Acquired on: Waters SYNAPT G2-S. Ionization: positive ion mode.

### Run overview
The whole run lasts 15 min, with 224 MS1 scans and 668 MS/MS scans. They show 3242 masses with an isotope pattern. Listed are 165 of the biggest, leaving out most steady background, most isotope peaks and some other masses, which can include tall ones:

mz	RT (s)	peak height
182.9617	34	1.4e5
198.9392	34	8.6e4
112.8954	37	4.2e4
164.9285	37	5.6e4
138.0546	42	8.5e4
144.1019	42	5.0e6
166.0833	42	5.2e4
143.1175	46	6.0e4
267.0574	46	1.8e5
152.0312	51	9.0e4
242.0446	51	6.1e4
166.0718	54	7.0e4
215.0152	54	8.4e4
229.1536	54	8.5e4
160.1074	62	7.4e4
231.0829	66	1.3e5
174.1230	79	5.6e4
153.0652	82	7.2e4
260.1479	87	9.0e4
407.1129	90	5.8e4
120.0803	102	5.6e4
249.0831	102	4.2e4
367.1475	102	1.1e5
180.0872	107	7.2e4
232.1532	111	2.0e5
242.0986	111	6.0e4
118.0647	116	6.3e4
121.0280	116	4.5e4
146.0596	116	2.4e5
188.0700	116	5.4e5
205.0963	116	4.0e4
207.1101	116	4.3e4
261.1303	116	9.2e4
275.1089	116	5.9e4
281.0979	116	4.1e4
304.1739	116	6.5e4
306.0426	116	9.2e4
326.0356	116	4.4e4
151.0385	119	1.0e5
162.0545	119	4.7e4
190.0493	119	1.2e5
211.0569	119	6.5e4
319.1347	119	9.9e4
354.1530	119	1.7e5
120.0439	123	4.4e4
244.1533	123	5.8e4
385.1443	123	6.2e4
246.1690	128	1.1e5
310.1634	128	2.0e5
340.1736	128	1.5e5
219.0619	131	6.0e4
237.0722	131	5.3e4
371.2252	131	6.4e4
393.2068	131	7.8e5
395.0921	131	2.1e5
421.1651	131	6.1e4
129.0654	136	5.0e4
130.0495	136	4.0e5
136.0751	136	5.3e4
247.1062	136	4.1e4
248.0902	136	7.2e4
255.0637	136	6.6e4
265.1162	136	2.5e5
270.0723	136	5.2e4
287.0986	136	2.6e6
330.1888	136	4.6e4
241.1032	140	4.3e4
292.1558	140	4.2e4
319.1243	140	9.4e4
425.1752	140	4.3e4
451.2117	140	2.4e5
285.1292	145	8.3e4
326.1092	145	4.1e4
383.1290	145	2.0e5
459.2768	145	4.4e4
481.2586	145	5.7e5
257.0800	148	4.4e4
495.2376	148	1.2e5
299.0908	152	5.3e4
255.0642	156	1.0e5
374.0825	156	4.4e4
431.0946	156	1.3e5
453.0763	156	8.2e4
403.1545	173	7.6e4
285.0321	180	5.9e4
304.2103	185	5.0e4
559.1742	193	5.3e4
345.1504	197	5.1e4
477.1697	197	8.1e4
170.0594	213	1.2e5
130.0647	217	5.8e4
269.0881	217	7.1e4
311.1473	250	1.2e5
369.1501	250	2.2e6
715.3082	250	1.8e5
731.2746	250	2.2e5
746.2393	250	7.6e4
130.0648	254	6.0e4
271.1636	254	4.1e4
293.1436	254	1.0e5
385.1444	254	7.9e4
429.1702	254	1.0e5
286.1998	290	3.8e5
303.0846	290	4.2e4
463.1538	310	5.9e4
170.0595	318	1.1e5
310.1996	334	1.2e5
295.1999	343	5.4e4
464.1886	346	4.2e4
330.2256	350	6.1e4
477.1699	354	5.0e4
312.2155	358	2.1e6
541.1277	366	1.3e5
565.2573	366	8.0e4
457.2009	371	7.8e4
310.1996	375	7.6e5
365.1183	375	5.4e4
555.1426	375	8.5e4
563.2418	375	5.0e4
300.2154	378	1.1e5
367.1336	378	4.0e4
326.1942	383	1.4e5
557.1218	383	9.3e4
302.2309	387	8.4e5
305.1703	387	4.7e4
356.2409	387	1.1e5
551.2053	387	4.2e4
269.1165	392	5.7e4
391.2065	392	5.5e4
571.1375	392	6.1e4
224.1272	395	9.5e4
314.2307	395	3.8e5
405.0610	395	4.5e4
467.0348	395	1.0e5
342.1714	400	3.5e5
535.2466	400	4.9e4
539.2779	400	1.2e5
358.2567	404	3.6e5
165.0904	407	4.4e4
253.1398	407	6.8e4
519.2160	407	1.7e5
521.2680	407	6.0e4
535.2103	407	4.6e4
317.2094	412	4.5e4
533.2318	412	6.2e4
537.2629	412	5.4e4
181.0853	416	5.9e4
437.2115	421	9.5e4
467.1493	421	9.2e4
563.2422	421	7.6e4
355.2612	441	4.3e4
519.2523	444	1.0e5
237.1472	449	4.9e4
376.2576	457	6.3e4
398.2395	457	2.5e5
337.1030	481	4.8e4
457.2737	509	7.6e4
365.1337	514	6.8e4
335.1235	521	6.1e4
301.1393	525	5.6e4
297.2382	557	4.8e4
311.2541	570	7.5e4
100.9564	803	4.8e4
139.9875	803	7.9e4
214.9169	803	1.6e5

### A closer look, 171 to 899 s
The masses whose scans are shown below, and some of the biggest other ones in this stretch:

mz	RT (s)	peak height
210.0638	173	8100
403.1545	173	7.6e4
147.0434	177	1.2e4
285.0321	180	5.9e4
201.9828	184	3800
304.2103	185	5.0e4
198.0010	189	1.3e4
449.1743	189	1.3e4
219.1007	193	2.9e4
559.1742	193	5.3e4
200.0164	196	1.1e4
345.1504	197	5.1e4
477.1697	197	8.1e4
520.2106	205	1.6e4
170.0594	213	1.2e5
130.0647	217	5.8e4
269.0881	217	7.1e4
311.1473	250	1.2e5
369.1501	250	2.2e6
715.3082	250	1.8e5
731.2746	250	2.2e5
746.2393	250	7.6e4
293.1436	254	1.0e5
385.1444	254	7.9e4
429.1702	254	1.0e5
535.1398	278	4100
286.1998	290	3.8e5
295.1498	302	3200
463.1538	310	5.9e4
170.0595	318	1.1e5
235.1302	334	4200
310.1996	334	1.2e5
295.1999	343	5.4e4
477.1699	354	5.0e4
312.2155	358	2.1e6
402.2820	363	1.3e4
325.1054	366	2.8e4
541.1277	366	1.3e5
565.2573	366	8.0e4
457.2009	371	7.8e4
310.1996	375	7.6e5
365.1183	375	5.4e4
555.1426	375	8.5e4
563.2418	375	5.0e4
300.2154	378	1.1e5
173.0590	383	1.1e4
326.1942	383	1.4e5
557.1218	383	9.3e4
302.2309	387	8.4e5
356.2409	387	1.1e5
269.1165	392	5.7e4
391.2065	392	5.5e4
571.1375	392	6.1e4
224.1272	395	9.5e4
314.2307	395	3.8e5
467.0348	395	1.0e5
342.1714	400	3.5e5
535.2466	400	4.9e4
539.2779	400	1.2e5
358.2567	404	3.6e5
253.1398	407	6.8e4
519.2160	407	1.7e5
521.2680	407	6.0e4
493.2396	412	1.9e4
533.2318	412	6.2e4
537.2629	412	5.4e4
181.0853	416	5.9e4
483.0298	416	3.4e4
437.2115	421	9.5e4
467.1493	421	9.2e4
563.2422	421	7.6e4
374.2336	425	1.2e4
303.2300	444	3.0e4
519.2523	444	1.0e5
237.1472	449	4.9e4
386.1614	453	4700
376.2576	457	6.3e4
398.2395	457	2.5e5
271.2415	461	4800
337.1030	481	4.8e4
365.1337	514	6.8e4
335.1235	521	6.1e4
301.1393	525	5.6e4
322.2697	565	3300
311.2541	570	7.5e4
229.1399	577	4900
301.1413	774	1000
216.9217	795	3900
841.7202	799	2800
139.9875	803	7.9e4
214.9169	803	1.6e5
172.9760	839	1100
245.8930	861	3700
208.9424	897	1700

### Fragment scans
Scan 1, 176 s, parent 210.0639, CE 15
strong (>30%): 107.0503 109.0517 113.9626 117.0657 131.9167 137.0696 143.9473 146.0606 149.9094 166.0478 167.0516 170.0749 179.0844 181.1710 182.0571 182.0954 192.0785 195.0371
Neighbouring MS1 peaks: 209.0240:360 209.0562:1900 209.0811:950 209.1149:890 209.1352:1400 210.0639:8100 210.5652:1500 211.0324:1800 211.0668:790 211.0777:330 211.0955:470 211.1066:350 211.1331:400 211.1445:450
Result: Small ions: 107.0503 C7H7O+.

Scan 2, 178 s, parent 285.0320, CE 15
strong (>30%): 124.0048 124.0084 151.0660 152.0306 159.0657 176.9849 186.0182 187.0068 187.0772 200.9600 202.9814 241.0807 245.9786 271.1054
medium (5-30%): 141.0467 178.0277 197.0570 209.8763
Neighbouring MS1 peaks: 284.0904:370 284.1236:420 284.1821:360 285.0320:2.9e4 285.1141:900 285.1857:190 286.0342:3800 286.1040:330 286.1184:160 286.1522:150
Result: No annotation.

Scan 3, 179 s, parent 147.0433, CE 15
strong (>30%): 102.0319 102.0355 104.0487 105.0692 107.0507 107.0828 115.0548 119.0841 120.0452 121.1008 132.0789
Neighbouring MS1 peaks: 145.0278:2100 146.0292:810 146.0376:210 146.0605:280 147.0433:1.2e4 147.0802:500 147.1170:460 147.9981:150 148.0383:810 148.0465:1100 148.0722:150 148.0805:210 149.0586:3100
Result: Best ion formula, uncertain: C9H7O2+. Possibly formed in the source. Some main peaks are unassigned, so the spectrum may be mixed.

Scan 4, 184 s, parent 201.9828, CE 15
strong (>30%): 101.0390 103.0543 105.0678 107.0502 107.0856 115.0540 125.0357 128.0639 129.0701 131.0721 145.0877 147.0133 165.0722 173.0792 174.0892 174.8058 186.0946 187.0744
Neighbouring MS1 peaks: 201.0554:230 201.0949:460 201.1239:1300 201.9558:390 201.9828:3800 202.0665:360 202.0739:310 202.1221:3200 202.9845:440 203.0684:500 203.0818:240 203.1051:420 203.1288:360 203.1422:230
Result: Unassigned. The spectrum may be mixed.

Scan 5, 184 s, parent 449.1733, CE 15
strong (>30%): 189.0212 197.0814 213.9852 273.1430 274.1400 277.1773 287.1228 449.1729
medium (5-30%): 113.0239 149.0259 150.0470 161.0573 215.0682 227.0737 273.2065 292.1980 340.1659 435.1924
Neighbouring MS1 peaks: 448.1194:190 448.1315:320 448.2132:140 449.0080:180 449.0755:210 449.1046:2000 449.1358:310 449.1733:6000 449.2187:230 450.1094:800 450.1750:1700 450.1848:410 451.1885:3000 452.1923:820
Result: Precursor loses C6H10O5 to 287.1228, C6H8O6 to 273.1430. Small ions: 113.0239 C5H5O3+.

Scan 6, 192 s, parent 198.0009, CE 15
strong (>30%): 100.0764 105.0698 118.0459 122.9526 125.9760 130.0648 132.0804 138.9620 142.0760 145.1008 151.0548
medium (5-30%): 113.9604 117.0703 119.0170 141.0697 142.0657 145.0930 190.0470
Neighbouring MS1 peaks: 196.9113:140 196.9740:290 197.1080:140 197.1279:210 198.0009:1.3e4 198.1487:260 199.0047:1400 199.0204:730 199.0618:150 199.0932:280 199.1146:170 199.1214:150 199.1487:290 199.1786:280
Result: Unknown.

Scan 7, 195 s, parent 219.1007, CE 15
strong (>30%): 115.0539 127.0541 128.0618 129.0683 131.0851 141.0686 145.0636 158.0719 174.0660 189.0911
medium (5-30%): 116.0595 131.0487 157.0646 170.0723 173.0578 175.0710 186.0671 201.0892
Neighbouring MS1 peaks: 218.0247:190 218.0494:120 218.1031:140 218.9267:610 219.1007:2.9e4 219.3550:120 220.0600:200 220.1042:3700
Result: The ion is C13H15O3+. (p = 1.00).
Peak formulas, by exact mass:
- 189.0911 C12H13O2+ (loss of CH2O)
- 157.0646 C11H9O+ (loss of C2H6O2)
- 145.0636 C10H9O+ (loss of C3H6O2)
- 131.0851 C10H11+ (loss of C3H4O3)
- 131.0487 C9H7O+ (loss of C4H8O2)
- 127.0541 C10H7+ (loss of C3H8O3)
- 115.0539 C9H7+

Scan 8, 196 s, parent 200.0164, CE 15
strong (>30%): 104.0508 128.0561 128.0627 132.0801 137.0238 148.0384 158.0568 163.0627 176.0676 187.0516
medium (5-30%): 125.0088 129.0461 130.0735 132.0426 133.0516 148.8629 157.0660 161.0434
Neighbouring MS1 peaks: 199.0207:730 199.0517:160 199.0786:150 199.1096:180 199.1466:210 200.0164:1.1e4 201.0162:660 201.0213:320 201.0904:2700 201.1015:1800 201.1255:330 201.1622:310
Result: No confident match or formula.

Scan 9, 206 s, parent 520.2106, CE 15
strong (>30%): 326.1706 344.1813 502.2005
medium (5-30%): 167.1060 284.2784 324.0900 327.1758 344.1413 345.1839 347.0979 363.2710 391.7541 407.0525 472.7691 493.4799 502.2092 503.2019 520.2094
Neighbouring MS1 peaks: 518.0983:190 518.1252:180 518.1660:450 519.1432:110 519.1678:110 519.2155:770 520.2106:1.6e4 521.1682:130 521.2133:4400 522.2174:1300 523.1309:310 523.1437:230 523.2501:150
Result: Candidate ion formulas, none certain: C25H34N3O7S+, score 0.15. Precursor loses H2O to 502.2005, C6H8O6 to 344.1813.

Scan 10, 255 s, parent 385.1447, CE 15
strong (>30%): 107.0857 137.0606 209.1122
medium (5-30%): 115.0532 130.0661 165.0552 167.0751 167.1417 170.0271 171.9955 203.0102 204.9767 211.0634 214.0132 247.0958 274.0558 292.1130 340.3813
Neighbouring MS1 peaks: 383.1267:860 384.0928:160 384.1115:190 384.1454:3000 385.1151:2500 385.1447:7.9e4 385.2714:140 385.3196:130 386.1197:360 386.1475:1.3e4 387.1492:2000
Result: Precursor loses C6H8O6 to 209.1122. Small ions: 130.0661 C9H8N+, 107.0857 C8H11+.

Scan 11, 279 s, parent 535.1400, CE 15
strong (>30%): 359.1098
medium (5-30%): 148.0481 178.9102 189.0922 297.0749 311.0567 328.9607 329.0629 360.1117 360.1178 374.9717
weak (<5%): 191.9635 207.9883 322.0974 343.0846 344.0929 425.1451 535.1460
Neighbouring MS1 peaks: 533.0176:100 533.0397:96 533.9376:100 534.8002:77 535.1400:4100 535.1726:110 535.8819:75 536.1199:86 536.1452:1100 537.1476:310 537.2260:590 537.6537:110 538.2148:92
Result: C25H27O13+; most likely C25H26O13 as [M+H]+. No structure assigned. (p = 0.88). Likely class: Flavonoids. A better scan would help confirm this.
Peak formulas, by exact mass:
- 535.1460 C25H27O13+ precursor
- 359.1098 C19H19O7+
- 311.0567 C17H11O6+
- 297.0749 C17H13O5+
- 189.0922 C12H13O2+

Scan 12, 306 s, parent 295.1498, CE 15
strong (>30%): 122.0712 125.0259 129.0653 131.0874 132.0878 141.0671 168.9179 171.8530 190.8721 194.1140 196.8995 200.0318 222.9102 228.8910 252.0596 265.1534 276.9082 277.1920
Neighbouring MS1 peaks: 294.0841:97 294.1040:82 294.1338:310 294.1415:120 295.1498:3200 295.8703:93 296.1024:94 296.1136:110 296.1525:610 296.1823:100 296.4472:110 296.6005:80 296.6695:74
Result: Unassigned.

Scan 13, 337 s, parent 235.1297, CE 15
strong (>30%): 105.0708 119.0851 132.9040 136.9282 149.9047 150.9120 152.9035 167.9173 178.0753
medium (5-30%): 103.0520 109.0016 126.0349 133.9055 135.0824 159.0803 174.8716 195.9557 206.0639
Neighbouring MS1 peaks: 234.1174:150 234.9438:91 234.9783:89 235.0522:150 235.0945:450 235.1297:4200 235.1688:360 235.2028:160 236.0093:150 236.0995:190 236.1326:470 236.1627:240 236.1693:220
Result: Not annotated.

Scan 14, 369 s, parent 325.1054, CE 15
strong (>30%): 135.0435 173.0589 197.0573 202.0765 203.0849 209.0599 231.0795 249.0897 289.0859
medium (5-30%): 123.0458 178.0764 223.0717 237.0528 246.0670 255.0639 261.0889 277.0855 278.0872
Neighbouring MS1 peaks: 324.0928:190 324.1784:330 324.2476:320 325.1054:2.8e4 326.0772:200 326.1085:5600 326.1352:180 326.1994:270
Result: Best ion formula, uncertain: C19H17O5+. (p = 0.55).
Structure candidates, most likely first:
- O=C1OCC2C(O)c3cc4c(cc3C(c3ccccc3)C12)OCO4 as [M+H]+ (0.05)
- O=C1OCC2C1Cc1c(cc3c(c1-c1ccccc1)OCO3)C2O as [M+H]+ (0.04)
- sesamin monocatechol, Oc1ccc(C2OCC3C(c4ccc5c(c4)OCO5)OCC23)cc1O as [M+H-H2O]+ (0.04)
- not listed (0.87)
Peak formulas, by exact mass:
- 289.0859 C19H13O3+ (loss of 2 H2O)
- 277.0855 C18H13O3+ (loss of CH4O2)
- 261.0889 C18H13O2+ (loss of CH2O2 + H2O)
- 255.0639 C15H11O4+ (loss of C4H6O)
- 249.0897 C17H13O2+ (loss of C2H4O3)
- 237.0528 C15H9O3+ (loss of C4H8O2)
- 231.0795 C17H11O+ (loss of C2H6O4)
- 209.0599 C14H9O2+
- 203.0849 C16H11+
- 173.0589 C11H9O2+
- 135.0435 C8H7O2+

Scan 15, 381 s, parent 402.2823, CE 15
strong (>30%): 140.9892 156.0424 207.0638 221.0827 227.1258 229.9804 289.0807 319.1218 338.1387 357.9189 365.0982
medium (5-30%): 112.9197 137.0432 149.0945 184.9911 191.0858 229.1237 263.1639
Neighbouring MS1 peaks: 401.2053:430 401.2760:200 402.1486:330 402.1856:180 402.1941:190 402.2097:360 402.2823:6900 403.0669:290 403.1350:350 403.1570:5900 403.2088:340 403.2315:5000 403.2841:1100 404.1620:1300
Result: Unknown.

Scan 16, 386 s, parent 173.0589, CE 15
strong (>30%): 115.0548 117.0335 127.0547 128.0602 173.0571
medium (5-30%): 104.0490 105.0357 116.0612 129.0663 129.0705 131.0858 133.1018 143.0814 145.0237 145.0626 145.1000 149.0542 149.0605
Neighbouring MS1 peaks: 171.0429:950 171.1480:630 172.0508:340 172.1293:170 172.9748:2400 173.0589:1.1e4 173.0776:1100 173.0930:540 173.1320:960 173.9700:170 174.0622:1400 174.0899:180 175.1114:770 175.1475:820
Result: Best ion formula, uncertain: C11H9O2+. (p = 0.88).
Peak formulas, by exact mass:
- 129.0705 C10H9+ (loss of CO2)
- 127.0547 C10H7+ (loss of CH2O2)
- 117.0335 C8H5O+ (loss of C3H4O)
- 115.0548 C9H7+ (loss of C2H2O2)

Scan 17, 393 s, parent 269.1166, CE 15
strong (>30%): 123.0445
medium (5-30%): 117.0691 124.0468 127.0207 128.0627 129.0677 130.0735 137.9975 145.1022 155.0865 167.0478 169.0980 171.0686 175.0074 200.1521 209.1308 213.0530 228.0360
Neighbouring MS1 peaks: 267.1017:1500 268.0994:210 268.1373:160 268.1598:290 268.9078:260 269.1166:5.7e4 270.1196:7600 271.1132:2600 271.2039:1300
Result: Precursor loses C4H8 to 213.0530. Small ions: 155.0865 C12H11+, 145.1022 C11H13+.

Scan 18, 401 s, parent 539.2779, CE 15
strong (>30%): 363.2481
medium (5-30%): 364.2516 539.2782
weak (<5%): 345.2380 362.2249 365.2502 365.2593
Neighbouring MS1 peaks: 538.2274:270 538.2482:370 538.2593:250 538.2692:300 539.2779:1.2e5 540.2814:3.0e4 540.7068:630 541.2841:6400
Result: Best ion formula, uncertain: C26H44NaO10+. (p = 0.73).
Peak formulas, by exact mass:
- 539.2782 C26H44NaO10+ precursor
- 363.2481 C20H36NaO4+

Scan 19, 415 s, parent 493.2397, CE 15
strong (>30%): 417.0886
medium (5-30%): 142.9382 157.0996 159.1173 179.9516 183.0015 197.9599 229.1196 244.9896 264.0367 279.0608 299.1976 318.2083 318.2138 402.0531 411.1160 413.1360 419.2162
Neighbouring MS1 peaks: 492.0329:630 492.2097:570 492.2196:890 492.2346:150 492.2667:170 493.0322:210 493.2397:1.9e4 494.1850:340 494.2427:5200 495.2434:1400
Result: Small ions: 159.1173 C12H15+.

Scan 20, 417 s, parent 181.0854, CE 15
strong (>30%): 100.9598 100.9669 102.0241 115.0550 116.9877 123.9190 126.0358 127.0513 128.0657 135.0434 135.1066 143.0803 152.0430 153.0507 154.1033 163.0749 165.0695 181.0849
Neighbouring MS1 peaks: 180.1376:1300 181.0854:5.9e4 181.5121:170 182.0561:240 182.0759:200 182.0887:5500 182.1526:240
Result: Best ion formula, uncertain: C10H13O3+. Some main peaks are unassigned, so the spectrum may be mixed.

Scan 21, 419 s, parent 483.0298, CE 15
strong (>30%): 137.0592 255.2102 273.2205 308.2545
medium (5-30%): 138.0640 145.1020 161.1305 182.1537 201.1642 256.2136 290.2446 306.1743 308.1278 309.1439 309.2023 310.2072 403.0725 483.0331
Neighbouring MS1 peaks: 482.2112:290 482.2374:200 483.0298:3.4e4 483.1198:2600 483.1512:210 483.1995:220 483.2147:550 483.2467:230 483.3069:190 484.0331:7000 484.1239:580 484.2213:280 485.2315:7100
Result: Precursor loses SO3 to 403.0725. Small ions: 145.1020 C11H13+.

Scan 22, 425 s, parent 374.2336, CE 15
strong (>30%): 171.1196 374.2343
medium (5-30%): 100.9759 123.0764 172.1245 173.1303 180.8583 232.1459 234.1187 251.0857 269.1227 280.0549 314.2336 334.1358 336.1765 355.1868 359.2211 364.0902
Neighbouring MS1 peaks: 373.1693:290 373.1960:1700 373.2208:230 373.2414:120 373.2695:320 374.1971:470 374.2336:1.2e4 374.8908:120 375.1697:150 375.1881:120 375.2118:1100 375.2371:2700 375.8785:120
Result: Unassigned.

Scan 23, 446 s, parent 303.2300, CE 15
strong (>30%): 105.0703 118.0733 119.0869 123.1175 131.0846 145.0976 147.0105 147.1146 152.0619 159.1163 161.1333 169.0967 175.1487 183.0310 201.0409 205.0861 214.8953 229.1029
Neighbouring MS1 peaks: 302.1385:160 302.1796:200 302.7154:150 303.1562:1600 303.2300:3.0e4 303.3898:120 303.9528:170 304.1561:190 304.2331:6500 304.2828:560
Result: The ion is C20H31O2+. A better scan would help confirm this. Some main peaks are unassigned, so the spectrum may be mixed.

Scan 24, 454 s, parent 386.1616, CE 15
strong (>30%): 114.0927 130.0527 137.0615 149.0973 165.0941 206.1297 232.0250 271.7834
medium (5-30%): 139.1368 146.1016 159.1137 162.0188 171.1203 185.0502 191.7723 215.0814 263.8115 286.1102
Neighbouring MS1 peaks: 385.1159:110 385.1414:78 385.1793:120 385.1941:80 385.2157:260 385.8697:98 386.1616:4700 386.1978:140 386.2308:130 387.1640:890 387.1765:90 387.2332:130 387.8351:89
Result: Small ions: 149.0973 C10H13O+, 114.0927 C6H12NO+.

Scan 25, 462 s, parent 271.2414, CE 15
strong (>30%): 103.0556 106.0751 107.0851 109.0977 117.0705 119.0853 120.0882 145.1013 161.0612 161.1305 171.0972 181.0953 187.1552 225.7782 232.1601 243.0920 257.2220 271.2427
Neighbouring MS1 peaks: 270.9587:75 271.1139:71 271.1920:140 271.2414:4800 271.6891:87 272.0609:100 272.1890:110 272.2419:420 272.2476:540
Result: Candidate ion formulas, none certain: C20H31+, score 0.34. Small ions: 145.1013 C11H13+, 117.0705 C9H9+.

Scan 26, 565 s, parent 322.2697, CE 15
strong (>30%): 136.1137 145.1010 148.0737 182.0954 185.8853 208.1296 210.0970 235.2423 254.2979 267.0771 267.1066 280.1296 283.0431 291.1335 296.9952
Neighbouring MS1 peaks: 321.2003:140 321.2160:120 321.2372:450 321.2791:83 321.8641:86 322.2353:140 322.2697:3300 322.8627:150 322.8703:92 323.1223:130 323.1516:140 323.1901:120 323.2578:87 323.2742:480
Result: Best ion formula, uncertain: C18H37NNaO2+. Another ion of the same compound would help confirm this. Some main peaks are unassigned, so the spectrum may be mixed.

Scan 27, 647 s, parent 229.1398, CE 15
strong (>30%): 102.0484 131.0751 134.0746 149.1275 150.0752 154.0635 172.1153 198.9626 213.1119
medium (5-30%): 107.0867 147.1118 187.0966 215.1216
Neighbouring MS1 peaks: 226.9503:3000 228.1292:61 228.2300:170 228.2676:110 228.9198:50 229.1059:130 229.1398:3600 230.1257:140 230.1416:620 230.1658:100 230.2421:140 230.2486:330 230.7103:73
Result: Small ions: 149.1275 C6H17N2O2+, 107.0867 C8H11+.

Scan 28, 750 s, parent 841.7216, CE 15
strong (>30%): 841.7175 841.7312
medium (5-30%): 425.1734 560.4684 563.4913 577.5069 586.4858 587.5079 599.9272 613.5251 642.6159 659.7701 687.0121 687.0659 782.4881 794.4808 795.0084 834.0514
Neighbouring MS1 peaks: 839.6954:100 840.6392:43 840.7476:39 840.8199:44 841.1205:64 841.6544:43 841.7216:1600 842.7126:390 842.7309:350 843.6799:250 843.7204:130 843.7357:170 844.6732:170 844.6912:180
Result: Best ion formula, uncertain: C52H98NaO6+. Another ion of the same compound would help confirm this.

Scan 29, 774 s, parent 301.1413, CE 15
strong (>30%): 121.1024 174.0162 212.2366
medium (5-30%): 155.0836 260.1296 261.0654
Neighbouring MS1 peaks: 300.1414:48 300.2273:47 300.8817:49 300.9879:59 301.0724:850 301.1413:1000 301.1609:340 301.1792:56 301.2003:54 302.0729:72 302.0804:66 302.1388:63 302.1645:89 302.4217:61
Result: Small ions: 121.1024 C9H13+. The spectrum may be mixed.

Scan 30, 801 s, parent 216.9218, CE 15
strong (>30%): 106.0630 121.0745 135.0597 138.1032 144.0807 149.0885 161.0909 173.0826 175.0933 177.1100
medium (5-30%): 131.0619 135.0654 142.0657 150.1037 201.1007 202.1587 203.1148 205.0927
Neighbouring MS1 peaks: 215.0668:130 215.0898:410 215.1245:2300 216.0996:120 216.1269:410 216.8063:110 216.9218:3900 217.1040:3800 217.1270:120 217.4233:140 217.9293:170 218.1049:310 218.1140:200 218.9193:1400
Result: Unassigned. The spectrum may be mixed.

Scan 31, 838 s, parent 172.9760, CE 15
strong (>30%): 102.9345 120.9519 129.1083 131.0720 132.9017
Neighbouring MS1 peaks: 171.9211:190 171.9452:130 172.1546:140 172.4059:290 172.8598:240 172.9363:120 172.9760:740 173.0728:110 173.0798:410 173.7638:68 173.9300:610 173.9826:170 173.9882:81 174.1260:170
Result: Reads as inorganic or metal-containing ion. A better scan would help confirm this. (p = 0.75) The spectrum may be mixed.

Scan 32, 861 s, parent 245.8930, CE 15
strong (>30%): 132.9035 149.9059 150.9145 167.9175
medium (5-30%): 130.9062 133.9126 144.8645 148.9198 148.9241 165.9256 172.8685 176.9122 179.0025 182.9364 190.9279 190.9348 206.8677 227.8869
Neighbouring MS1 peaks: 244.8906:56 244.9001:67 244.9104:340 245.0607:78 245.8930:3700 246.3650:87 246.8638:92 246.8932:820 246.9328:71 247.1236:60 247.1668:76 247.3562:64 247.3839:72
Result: Reads as inorganic or metal-containing ion. (p = 0.80)

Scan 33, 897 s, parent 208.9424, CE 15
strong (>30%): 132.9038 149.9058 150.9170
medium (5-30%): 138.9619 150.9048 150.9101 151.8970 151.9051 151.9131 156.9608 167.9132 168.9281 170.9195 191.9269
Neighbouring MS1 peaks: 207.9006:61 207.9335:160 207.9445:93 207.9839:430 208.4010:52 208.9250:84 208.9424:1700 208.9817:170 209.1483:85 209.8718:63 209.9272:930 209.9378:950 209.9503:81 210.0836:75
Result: Reads as inorganic or metal-containing ion. (p = 0.80)

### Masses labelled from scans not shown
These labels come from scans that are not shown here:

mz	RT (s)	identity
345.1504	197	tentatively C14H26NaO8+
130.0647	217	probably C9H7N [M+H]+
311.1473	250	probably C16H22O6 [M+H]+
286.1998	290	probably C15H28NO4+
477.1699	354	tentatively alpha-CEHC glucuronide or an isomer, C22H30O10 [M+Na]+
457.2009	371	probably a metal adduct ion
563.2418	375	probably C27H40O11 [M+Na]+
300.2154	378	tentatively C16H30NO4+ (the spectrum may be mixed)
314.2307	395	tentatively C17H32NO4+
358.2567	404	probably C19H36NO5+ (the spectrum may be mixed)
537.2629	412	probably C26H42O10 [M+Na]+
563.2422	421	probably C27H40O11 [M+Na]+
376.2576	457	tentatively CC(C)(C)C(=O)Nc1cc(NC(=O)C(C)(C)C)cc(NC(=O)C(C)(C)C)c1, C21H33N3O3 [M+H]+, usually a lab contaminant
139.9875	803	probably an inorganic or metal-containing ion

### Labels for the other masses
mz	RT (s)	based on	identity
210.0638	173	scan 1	not assigned
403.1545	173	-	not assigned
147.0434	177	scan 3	tentatively C9H7O2+ (the spectrum may be mixed)
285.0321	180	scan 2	not assigned
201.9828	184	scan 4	not assigned
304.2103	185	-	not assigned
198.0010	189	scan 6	not assigned
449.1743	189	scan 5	not assigned
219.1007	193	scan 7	C13H15O3+
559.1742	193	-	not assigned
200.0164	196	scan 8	not assigned
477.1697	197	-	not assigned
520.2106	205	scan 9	not assigned
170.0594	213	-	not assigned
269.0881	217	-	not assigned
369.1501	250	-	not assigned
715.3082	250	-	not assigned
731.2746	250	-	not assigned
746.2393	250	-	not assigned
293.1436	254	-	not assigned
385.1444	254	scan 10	not assigned
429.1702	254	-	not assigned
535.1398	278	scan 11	probably C25H26O13 [M+H]+
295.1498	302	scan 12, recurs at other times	not assigned (perhaps background, or a peak's tail)
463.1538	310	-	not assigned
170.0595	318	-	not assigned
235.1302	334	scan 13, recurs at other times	not assigned (perhaps background, or a peak's tail)
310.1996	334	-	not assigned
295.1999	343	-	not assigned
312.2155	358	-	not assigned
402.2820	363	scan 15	not assigned
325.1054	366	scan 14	tentatively C19H17O5+
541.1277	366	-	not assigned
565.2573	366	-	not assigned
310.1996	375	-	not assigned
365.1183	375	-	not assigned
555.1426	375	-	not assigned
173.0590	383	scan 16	tentatively C11H9O2+
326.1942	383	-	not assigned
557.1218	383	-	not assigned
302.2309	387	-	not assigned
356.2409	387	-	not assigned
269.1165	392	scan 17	not assigned
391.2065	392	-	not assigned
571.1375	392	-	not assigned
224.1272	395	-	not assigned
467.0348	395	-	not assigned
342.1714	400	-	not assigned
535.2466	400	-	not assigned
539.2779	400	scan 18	tentatively C26H44NaO10+
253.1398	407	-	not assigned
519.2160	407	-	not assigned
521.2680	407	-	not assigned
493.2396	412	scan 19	not assigned
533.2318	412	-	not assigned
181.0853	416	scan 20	tentatively C10H13O3+ (the spectrum may be mixed)
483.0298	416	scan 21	not assigned
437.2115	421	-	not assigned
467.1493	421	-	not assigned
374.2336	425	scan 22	not assigned
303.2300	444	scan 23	probably C20H31O2+ (the spectrum may be mixed)
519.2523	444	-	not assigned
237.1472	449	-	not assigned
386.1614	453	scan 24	not assigned
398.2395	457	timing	probably [M+Na]+ of the molecule that gives 376.2576 (C21H33N3O3), usually a lab contaminant
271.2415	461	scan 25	not assigned
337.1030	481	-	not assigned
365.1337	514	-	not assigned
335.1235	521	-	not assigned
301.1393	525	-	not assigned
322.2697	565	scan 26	tentatively C18H37NNaO2+ (the spectrum may be mixed)
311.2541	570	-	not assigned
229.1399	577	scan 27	not assigned
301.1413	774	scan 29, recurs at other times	not assigned (perhaps background, or a peak's tail)
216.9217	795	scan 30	not assigned
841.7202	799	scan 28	tentatively C52H98NaO6+
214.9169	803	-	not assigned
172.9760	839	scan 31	probably an inorganic or metal-containing ion
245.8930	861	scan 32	probably an inorganic or metal-containing ion
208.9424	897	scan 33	probably an inorganic or metal-containing ion

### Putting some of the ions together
- At 457 s, 2 masses probably come from one molecule, tentatively CC(C)(C)C(=O)Nc1cc(NC(=O)C(C)(C)C)cc(NC(=O)C(C)(C)C)c1 (C21H33N3O3), usually a lab contaminant: 376.2576 [M+H]+ and 398.2395 [M+Na]+.